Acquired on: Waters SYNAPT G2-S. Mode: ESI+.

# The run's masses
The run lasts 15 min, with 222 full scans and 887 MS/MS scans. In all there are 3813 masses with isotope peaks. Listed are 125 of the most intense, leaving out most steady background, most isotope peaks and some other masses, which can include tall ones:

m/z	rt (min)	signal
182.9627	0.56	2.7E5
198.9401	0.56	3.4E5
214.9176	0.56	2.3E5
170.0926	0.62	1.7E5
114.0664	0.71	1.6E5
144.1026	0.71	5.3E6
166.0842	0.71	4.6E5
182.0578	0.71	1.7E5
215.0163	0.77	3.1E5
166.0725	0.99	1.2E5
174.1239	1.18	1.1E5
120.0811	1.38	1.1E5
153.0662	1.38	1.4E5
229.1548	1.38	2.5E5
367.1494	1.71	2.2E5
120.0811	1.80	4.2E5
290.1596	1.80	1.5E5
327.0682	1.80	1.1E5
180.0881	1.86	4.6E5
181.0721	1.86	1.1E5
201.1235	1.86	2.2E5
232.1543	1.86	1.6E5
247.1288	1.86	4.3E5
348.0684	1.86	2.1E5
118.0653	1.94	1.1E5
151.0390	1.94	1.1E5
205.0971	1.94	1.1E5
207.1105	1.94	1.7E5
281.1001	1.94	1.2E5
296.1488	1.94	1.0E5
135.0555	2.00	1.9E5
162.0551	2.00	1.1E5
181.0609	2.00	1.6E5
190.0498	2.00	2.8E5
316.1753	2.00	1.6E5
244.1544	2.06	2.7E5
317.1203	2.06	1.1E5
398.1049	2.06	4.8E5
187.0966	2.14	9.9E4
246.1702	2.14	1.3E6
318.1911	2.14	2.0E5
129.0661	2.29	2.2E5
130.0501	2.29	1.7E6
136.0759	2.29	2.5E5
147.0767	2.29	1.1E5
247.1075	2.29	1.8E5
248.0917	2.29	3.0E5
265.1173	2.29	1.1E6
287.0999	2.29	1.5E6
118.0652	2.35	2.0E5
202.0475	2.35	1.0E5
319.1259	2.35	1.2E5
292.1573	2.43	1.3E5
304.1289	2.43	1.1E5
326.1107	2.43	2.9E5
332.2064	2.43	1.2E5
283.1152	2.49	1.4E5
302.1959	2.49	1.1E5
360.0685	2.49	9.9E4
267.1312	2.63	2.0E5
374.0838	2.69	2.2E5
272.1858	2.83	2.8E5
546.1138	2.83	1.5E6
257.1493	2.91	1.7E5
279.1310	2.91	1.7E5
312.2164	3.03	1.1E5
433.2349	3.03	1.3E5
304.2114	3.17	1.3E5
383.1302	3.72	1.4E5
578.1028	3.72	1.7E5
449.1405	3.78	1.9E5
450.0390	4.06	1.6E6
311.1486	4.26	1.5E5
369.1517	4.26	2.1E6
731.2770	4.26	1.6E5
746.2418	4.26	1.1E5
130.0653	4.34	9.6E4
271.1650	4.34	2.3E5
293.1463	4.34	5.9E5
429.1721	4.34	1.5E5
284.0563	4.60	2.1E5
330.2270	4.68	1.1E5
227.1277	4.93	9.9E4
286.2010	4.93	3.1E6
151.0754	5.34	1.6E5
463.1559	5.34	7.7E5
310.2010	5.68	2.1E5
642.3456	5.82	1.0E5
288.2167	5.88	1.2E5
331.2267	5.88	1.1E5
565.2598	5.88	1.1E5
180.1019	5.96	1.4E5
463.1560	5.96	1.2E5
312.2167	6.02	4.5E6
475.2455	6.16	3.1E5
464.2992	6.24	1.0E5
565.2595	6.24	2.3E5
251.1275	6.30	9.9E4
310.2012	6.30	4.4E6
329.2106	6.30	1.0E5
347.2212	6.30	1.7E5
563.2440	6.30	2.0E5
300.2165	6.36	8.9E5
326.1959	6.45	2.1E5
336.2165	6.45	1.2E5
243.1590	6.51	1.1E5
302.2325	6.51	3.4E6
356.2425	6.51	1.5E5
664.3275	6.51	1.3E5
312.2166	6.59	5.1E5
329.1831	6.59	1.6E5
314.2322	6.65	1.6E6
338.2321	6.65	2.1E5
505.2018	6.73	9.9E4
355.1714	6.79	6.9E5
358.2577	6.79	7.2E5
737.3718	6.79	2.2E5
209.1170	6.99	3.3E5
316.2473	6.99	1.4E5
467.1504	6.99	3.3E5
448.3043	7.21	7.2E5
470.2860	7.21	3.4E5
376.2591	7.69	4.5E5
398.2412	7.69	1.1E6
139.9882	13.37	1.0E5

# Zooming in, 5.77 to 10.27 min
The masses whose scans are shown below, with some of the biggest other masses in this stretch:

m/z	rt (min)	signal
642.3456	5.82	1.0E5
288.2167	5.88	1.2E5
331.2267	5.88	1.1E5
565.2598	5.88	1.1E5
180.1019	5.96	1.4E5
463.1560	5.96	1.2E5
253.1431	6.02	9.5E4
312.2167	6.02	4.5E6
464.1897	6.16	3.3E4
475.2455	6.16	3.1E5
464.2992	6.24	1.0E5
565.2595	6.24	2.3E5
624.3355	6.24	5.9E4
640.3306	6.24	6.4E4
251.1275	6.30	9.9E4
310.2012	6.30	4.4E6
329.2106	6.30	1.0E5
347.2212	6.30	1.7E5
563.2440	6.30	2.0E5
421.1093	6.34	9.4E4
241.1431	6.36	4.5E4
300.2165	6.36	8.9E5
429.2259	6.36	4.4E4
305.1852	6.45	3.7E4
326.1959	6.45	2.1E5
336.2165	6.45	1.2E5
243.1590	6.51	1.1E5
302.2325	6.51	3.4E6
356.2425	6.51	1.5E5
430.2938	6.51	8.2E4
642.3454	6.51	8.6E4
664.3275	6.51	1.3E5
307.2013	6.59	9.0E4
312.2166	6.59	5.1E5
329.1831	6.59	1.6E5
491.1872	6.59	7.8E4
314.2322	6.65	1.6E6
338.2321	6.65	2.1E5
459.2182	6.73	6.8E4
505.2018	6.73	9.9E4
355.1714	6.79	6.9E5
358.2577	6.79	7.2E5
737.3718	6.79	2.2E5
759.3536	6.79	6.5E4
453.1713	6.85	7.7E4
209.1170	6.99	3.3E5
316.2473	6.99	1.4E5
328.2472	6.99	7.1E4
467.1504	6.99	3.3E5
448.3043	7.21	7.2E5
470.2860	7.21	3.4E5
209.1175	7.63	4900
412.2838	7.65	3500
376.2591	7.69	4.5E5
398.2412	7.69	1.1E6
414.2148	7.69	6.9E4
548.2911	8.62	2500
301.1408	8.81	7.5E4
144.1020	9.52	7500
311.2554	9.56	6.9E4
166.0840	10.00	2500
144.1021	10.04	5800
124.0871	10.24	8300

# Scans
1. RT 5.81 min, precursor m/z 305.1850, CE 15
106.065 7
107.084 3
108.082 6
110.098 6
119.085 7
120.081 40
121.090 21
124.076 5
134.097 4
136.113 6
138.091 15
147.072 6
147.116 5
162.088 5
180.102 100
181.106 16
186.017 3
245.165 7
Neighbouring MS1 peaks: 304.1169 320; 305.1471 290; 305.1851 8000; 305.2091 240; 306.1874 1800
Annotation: Ion formula C17H25N2O3+; adduct and structure open. A better scan would help confirm this. Estimated probability 0.96.
Fragment ions:
- 106.065 C7H8N+
- 108.082 C7H10N+
- 119.085 C9H11+
- 120.081 C8H10N+
- 124.076 C7H10NO+
- 136.113 C9H14N+
- 138.091 C8H12NO+
- 147.116 C11H15+
- 180.102 C10H14NO2+
- 245.165 C15H21N2O+ (C2H4O2 lost)

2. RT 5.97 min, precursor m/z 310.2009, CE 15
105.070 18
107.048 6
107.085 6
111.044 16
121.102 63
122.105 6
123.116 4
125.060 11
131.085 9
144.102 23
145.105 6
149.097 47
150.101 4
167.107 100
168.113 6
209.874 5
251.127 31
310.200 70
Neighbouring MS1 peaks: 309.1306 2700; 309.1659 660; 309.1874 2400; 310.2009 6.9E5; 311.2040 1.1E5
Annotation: Ion formula C17H28NO4+; adduct and structure open. Estimated probability 1.00.
Fragment ions:
- 105.070 C8H9+
- 107.048 C7H7O+
- 107.085 C8H11+
- 111.044 C6H7O2+
- 121.102 C9H13+
- 125.060 C7H9O2+
- 131.085 C10H11+
- 144.102 C7H14NO2+
- 149.097 C10H13O+
- 167.107 C10H15O2+
- 251.127 C14H19O4+ (C3H9N lost)
- 310.200 precursor

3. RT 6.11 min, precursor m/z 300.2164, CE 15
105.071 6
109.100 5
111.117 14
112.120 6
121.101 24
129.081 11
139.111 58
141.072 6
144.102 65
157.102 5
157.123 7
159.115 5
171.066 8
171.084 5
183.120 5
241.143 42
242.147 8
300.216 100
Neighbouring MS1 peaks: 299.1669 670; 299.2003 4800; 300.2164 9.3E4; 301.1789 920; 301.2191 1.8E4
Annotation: Ion formula C16H30NO4+; adduct and structure open. Estimated probability 1.00.
Fragment ions:
- 105.071 C8H9+
- 109.100 C8H13+
- 111.117 C8H15+
- 121.101 C9H13+
- 139.111 C9H15O+
- 144.102 C7H14NO2+
- 157.102 C12H13+
- 157.123 C9H17O2+
- 171.066 C8H11O4+
- 241.143 C13H21O4+ (C3H9N lost)
- 300.216 precursor

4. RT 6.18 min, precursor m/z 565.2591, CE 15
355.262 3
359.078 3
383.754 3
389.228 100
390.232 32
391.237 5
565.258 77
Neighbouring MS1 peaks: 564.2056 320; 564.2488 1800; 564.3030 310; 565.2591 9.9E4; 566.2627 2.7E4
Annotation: Best ion formula, uncertain: C27H42NaO11+. A better scan would help confirm this. Estimated probability 0.79.
Fragment ions:
- 389.228 C21H34NaO5+
- 565.258 precursor

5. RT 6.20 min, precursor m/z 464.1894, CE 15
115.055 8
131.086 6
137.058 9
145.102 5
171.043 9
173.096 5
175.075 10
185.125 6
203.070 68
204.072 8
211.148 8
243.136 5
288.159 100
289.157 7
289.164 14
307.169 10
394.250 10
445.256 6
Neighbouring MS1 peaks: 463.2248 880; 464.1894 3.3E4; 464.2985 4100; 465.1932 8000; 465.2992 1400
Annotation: C23H30NO9+; most likely C23H29NO9 as [M+H]+. No structure assigned. A better scan would help confirm this. Estimated probability 0.90.
Fragment ions:
- 115.055 C9H7+
- 131.086 C10H11+
- 145.102 C11H13+
- 171.043 C11H7O2+
- 173.096 C12H13O+
- 175.075 C11H11O2+
- 203.070 C12H11O3+
- 211.148 C16H19+
- 288.159 C17H22NO3+
- 289.157 C21H21O+
- 307.169 C21H23O2+
Structure candidates for C23H29NO9 [M+H]+, most likely first:
- 0.19 COc1cc(C=CC=CC(=O)N2CCCCC2)ccc1OC1OC(C(=O)O)C(O)C(O)C1O (in silico)
- 0.03 COc1ccc(C=CC=CC(=O)N2CCCCC2)cc1OC1OC(C(=O)O)C(O)C(O)C1O (in silico)
- 0.78 none of these

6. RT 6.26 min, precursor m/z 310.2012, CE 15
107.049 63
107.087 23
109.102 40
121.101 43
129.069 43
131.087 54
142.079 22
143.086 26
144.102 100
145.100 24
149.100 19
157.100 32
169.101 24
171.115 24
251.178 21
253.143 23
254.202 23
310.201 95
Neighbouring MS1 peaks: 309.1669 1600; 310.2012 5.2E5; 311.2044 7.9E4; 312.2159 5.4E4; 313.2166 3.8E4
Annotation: Best ion formula, uncertain: C17H28NO4+. Estimated probability 0.84.
Fragment ions:
- 107.049 C7H7O+
- 109.102 C8H13+
- 121.101 C9H13+
- 129.069 C10H9+
- 131.087 C10H11+
- 143.086 C11H11+
- 144.102 C7H14NO2+
- 157.100 C12H13+
- 169.101 C13H13+
- 253.143 C14H21O4+ (C3H7N lost)
- 310.201 precursor

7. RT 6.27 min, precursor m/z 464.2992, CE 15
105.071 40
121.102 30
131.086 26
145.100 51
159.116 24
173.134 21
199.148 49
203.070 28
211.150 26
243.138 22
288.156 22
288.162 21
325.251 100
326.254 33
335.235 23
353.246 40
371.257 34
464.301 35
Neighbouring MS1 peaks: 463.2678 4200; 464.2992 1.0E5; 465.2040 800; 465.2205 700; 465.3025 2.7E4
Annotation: Best ion formula, uncertain: C26H42NO6+. Estimated probability 0.63.
Fragment ions:
- 105.071 C8H9+
- 121.102 C9H13+
- 131.086 C10H11+
- 145.100 C11H13+
- 159.116 C12H15+
- 173.134 C13H17+
- 199.148 C15H19+
- 203.070 C12H11O3+
- 243.138 C16H19O2+
- 288.162 C17H22NO3+
- 325.251 C23H33O+
- 335.235 C24H31O+
- 353.246 C24H33O2+
- 371.257 C24H35O3+ (C2H7NO3 lost)
- 464.301 precursor

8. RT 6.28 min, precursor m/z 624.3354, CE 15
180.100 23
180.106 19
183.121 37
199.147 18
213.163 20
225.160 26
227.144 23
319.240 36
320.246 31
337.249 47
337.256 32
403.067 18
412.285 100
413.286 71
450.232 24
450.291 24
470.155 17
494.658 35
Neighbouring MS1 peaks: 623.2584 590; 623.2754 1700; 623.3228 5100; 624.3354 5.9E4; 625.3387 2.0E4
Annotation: Best ion formula, uncertain: C32H50NO11+. Estimated probability 0.58.
Fragment ions:
- 199.147 C15H19+
- 213.163 C16H21+
- 227.144 C16H19O+
- 319.240 C24H31+
- 320.246 C16H34NO5+
- 337.256 C24H33O+
- 412.285 C26H38NO3+
- 450.232 C20H36NO10+

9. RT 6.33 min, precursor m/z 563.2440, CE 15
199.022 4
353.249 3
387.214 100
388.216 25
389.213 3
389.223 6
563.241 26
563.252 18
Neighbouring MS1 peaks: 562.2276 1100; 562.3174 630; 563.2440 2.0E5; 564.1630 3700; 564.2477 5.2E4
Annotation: C27H40NaO11+; most likely C27H40O11 as [M+Na]+. No structure assigned. Estimated probability 0.94.
Fragment ions:
- 387.214 C21H32NaO5+
- 563.241 precursor
- 563.252 precursor
Structure candidates for C27H40O11 [M+Na]+, most likely first:
- 0.16 Tetrahydroaldosterone-3-glucuronide, CC12CCC(OC3OC(C(=O)O)C(O)C(O)C3O)CC1CCC1C2C2CC3(C(O)O2)C(C(=O)CO)CCC13
- 0.12 CC12CCC(O)CC1CCC1C2C(=O)CC2(C)C1CCC2(O)C(=O)COC1OC(C(=O)O)C(O)C(O)C1O
- 0.72 none of these

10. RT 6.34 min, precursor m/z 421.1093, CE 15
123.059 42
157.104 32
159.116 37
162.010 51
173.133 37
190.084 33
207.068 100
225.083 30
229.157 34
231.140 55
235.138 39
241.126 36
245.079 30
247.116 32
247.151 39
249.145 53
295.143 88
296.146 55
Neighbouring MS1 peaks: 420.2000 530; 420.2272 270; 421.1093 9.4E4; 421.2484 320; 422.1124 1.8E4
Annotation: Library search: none. No formula scored well. Losses from the precursor: C6H8O6 to 245.079. By mass alone: 173.133 C13H17+.

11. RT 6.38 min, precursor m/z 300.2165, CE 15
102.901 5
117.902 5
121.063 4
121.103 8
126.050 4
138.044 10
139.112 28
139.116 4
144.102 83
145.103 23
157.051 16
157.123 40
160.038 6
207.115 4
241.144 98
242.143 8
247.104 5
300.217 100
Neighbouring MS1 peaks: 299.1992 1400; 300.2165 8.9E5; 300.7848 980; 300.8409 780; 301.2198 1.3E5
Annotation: A weak lead: CAR 9:1, C16H29NO4, [M+H]+. Estimated probability 0.58.
Fragment ions:
- 139.112 C9H15O+
- 144.102 C7H14NO2+
- 157.051 C7H9O4+
- 157.123 C9H17O2+
- 241.144 C13H21O4+ (C3H9N lost)
- 300.217 precursor

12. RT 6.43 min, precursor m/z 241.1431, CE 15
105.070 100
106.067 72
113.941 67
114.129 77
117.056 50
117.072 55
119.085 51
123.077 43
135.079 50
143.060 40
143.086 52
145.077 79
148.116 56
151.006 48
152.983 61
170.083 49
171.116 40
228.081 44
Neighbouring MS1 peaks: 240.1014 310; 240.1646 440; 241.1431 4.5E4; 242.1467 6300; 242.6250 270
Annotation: Comes out with scan 11, whose fragments include this mass, so it may be a piece formed before the scan. From this scan alone: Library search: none. No formula scored well. By mass alone: 105.070 C8H9+.

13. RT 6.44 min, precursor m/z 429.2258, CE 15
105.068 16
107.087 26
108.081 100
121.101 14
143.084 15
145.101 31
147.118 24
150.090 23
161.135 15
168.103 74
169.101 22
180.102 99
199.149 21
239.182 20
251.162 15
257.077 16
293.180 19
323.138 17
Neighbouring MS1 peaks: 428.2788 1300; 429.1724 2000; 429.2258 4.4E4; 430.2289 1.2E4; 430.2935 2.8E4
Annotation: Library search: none. No formula scored well. By mass alone: 169.101 C13H13+, 145.101 C11H13+, 121.101 C9H13+, 108.081 C7H10N+.

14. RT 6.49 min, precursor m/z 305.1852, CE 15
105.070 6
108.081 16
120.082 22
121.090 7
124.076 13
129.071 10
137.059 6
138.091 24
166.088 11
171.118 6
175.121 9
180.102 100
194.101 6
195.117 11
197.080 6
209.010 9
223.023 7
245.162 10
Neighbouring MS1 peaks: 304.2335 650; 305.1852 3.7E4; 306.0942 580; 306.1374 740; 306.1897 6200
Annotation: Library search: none. Tentative formulas, best first: C17H25N2O3+ 0.56. The first would be C17H24N2O3 as [M+H]+. Assuming C17H25N2O3+: fragments: 195.117 C15H15+, 180.102 C10H14NO2+, 171.118 C13H15+, 166.088 C9H12NO2+, 138.091 C8H12NO+, 137.059 C8H9O2+, 129.071 C10H9+, 124.076 C7H10NO+, 120.082 C8H10N+, 108.081 C7H10N+, 105.070 C8H9+.

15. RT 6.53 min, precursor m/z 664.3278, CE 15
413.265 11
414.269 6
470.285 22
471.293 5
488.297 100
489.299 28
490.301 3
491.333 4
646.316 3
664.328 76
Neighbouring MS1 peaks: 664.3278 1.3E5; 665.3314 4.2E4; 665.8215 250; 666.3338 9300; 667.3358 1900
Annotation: [M+Na]+ of C32H51NO12; a weak lead is CC(CCC(=O)NCC(=O)O)C1CCC2C3C(O)CC4CC(OC5OC(C(=O)O)C(O)C(O)C5O)CCC4(C)C3CC(O)C12C or something close to it. Estimated probability 0.52. Class: Steroids and steroid derivatives.
Fragment ions:
- 413.265 C24H38NaO4+
- 414.269 C18H40NO9+
- 488.297 C26H43NNaO6+
- 664.328 precursor

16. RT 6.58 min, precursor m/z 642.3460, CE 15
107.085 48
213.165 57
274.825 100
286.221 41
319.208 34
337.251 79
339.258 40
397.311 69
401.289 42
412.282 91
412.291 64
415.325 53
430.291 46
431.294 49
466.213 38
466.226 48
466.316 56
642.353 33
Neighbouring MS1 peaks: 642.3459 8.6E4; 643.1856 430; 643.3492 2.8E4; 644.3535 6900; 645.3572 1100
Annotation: Elutes with scan 15, and the two masses fit one molecule, C32H51NO12, as [M+Na]+ there and [M+H]+ here. The ion is then C32H52NO12+.
Fragment ions:
- 107.085 C8H11+
- 213.165 C16H21+
- 319.208 C23H27O+
- 337.251 C24H33O+
- 397.311 C27H41O2+
- 401.289 C22H41O6+
- 412.291 C19H42NO8+
- 431.294 C30H39O2+
- 466.226 C20H36NO11+
- 466.316 C26H44NO6+
- 642.353 precursor

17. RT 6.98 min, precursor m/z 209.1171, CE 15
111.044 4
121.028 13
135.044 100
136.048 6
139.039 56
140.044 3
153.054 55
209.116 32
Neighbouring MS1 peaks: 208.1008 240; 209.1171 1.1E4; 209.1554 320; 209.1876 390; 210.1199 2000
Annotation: Ion formula C12H17O3+; adduct and structure open. Estimated probability 1.00.
Fragment ions:
- 111.044 C6H7O2+ (C6H10O lost)
- 121.028 C7H5O2+ (C5H12O lost)
- 135.044 C8H7O2+ (C4H10O lost)
- 139.039 C7H7O3+ (C5H10 lost)
- 153.054 C8H9O3+ (C4H8 lost)
- 209.116 precursor

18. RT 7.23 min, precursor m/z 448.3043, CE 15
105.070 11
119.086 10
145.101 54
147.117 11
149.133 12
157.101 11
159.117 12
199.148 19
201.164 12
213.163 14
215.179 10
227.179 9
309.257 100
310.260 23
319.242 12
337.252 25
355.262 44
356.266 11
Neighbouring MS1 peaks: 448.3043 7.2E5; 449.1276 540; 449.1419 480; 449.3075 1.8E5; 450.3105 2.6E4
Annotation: Ion formula C26H42NO5+; adduct and structure open. Estimated probability 1.00. Class: Steroids and steroid derivatives.
Fragment ions:
- 105.070 C8H9+
- 119.086 C9H11+
- 145.101 C11H13+
- 147.117 C11H15+
- 149.133 C11H17+
- 157.101 C12H13+
- 159.117 C12H15+
- 199.148 C15H19+
- 201.164 C15H21+
- 213.163 C16H21+
- 215.179 C16H23+
- 227.179 C17H23+
- 309.257 C23H33+
- 319.242 C24H31+
- 337.252 C24H33O+
- 355.262 C24H35O2+ (C2H7NO3 lost)

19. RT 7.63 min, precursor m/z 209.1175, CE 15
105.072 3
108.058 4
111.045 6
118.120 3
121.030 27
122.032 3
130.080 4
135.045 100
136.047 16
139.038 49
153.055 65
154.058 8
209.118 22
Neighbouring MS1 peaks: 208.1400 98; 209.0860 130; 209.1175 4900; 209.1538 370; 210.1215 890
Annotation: Ion formula C12H17O3+; adduct and structure open. Estimated probability 1.00.
Fragment ions:
- 111.045 C6H7O2+ (C6H10O lost)
- 121.030 C7H5O2+ (C5H12O lost)
- 135.045 C8H7O2+ (C4H10O lost)
- 139.038 C7H7O3+ (C5H10 lost)
- 153.055 C8H9O3+ (C4H8 lost)
- 209.118 precursor

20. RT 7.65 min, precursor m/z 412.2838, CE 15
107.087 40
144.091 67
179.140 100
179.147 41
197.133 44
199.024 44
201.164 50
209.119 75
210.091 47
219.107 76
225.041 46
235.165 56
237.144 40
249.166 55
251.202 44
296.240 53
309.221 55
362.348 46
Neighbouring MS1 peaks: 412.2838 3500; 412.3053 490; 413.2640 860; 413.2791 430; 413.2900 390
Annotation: Best ion formula, uncertain: C26H38NO3+. This ion alone may not settle the call. Some main peaks are unassigned, so the spectrum may be mixed.

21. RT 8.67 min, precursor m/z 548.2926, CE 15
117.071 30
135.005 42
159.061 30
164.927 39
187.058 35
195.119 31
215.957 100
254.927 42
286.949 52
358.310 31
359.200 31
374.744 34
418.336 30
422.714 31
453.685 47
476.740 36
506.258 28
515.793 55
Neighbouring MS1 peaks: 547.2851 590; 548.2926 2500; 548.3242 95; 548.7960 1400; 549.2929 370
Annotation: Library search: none. No formula scored well. By mass alone: 117.071 C9H9+.

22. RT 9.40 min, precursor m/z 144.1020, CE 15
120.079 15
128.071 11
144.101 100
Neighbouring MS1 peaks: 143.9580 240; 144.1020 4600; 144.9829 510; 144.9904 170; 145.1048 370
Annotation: Best ion formula, uncertain: C7H14NO2+. A better scan would help confirm this.

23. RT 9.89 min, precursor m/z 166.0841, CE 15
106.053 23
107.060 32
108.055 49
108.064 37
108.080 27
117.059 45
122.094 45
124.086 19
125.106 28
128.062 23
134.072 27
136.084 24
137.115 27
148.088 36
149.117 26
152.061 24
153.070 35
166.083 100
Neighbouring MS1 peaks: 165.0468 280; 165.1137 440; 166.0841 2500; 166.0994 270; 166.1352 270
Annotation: Best ion formula, uncertain: C7H13NNaO2+. This ion alone may not settle the call. Some main peaks are unassigned, so the spectrum may be mixed. The spectrum may be mixed.

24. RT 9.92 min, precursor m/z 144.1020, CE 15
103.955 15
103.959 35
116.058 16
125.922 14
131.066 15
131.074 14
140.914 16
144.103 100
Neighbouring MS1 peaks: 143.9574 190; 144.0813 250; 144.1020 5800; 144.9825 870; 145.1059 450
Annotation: Best ion formula, uncertain: C7H14NO2+.

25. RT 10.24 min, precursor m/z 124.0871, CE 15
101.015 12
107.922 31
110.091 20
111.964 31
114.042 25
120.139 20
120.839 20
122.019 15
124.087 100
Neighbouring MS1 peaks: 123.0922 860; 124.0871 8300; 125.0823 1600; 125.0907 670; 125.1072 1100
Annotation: Ion formula C6H10N3+; adduct and structure open. A better scan would help confirm this. Some main peaks are unassigned, so the spectrum may be mixed.

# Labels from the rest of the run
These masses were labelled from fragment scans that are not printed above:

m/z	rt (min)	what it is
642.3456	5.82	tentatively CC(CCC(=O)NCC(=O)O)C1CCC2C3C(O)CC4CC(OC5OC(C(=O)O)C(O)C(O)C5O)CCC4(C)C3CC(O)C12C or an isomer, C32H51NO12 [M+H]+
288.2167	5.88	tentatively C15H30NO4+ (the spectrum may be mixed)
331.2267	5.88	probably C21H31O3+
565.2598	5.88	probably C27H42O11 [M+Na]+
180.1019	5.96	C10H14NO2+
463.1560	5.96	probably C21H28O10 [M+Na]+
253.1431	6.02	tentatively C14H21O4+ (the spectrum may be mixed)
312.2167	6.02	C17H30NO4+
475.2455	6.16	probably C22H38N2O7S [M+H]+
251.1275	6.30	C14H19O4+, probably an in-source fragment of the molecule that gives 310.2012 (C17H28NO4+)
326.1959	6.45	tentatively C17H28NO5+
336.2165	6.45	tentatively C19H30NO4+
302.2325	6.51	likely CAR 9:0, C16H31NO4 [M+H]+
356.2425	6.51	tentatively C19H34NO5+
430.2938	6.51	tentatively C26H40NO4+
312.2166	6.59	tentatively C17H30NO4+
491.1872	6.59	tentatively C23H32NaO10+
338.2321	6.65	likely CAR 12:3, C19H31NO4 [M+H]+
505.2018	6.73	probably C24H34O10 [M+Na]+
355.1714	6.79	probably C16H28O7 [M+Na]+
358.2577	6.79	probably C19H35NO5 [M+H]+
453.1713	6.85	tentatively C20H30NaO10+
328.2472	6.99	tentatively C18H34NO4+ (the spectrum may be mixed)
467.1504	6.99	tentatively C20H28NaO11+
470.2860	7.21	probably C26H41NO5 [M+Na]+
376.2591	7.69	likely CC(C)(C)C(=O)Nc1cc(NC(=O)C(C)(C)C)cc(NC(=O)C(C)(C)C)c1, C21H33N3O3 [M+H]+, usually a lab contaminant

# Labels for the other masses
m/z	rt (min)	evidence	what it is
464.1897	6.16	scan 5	probably C23H29NO9 [M+H]+
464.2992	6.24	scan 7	tentatively C26H42NO6+
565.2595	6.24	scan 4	tentatively C27H42NaO11+
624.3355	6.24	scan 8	tentatively C32H50NO11+
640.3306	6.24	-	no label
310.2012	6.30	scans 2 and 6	C17H28NO4+
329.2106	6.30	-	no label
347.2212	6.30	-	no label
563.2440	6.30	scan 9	probably C27H40O11 [M+Na]+
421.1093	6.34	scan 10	no label
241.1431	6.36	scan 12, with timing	probably an in-source fragment of the molecule that gives 300.2165 (tentatively CAR 9:1)
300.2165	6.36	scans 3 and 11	tentatively CAR 9:1, C16H29NO4 [M+H]+
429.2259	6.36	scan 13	no label
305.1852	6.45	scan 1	probably C17H25N2O3+
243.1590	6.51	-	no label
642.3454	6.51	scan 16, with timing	probably [M+H]+ of the molecule that gives 664.3275 (C32H51NO12)
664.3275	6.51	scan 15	tentatively CC(CCC(=O)NCC(=O)O)C1CCC2C3C(O)CC4CC(OC5OC(C(=O)O)C(O)C(O)C5O)CCC4(C)C3CC(O)C12C or an isomer, C32H51NO12 [M+Na]+
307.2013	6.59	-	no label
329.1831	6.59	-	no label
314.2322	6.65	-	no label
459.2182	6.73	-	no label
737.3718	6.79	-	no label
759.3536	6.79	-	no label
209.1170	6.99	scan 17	C12H17O3+
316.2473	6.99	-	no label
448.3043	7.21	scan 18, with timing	probably [M+H]+ of the molecule that gives 470.2860 (C26H41NO5)
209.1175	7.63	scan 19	C12H17O3+
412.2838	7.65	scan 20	tentatively C26H38NO3+ (the spectrum may be mixed)
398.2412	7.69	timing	probably [M+Na]+ of the molecule that gives 376.2591 (C21H33N3O3), usually a lab contaminant
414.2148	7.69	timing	probably [M+K]+ of the molecule that gives 376.2591 (C21H33N3O3), usually a lab contaminant
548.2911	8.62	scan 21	no label
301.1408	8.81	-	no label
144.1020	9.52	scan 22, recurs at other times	tentatively C7H14NO2+ (perhaps background, or a peak's tail)
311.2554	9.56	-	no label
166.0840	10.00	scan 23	tentatively C7H13NNaO2+ (the spectrum may be mixed)
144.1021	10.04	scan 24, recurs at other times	tentatively C7H14NO2+ (perhaps background, or a peak's tail)
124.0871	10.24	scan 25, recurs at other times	probably C6H10N3+ (the spectrum may be mixed) (perhaps background, or a peak's tail)

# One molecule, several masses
- At 6.36 min, 2 masses probably come from one molecule, tentatively CAR 9:1 (C16H29NO4): 300.2165 [M+H]+ and 241.1431 fragment.
- At 6.51 min, 2 masses probably come from one molecule, tentatively CC(CCC(=O)NCC(=O)O)C1CCC2C3C(O)CC4CC(OC5OC(C(=O)O)C(O)C(O)C5O)CCC4(C)C3CC(O)C12C or an isomer (C32H51NO12): 664.3275 [M+Na]+ and 642.3454 [M+H]+.
- At 7.21 min, 2 masses probably come from one molecule, C26H41NO5: 470.2860 [M+Na]+ and 448.3043 [M+H]+.
- At 7.69 min, 3 masses probably come from one molecule, likely CC(C)(C)C(=O)Nc1cc(NC(=O)C(C)(C)C)cc(NC(=O)C(C)(C)C)c1 (C21H33N3O3), usually a lab contaminant: 376.2591 [M+H]+, 398.2412 [M+Na]+ and 414.2148 [M+K]+.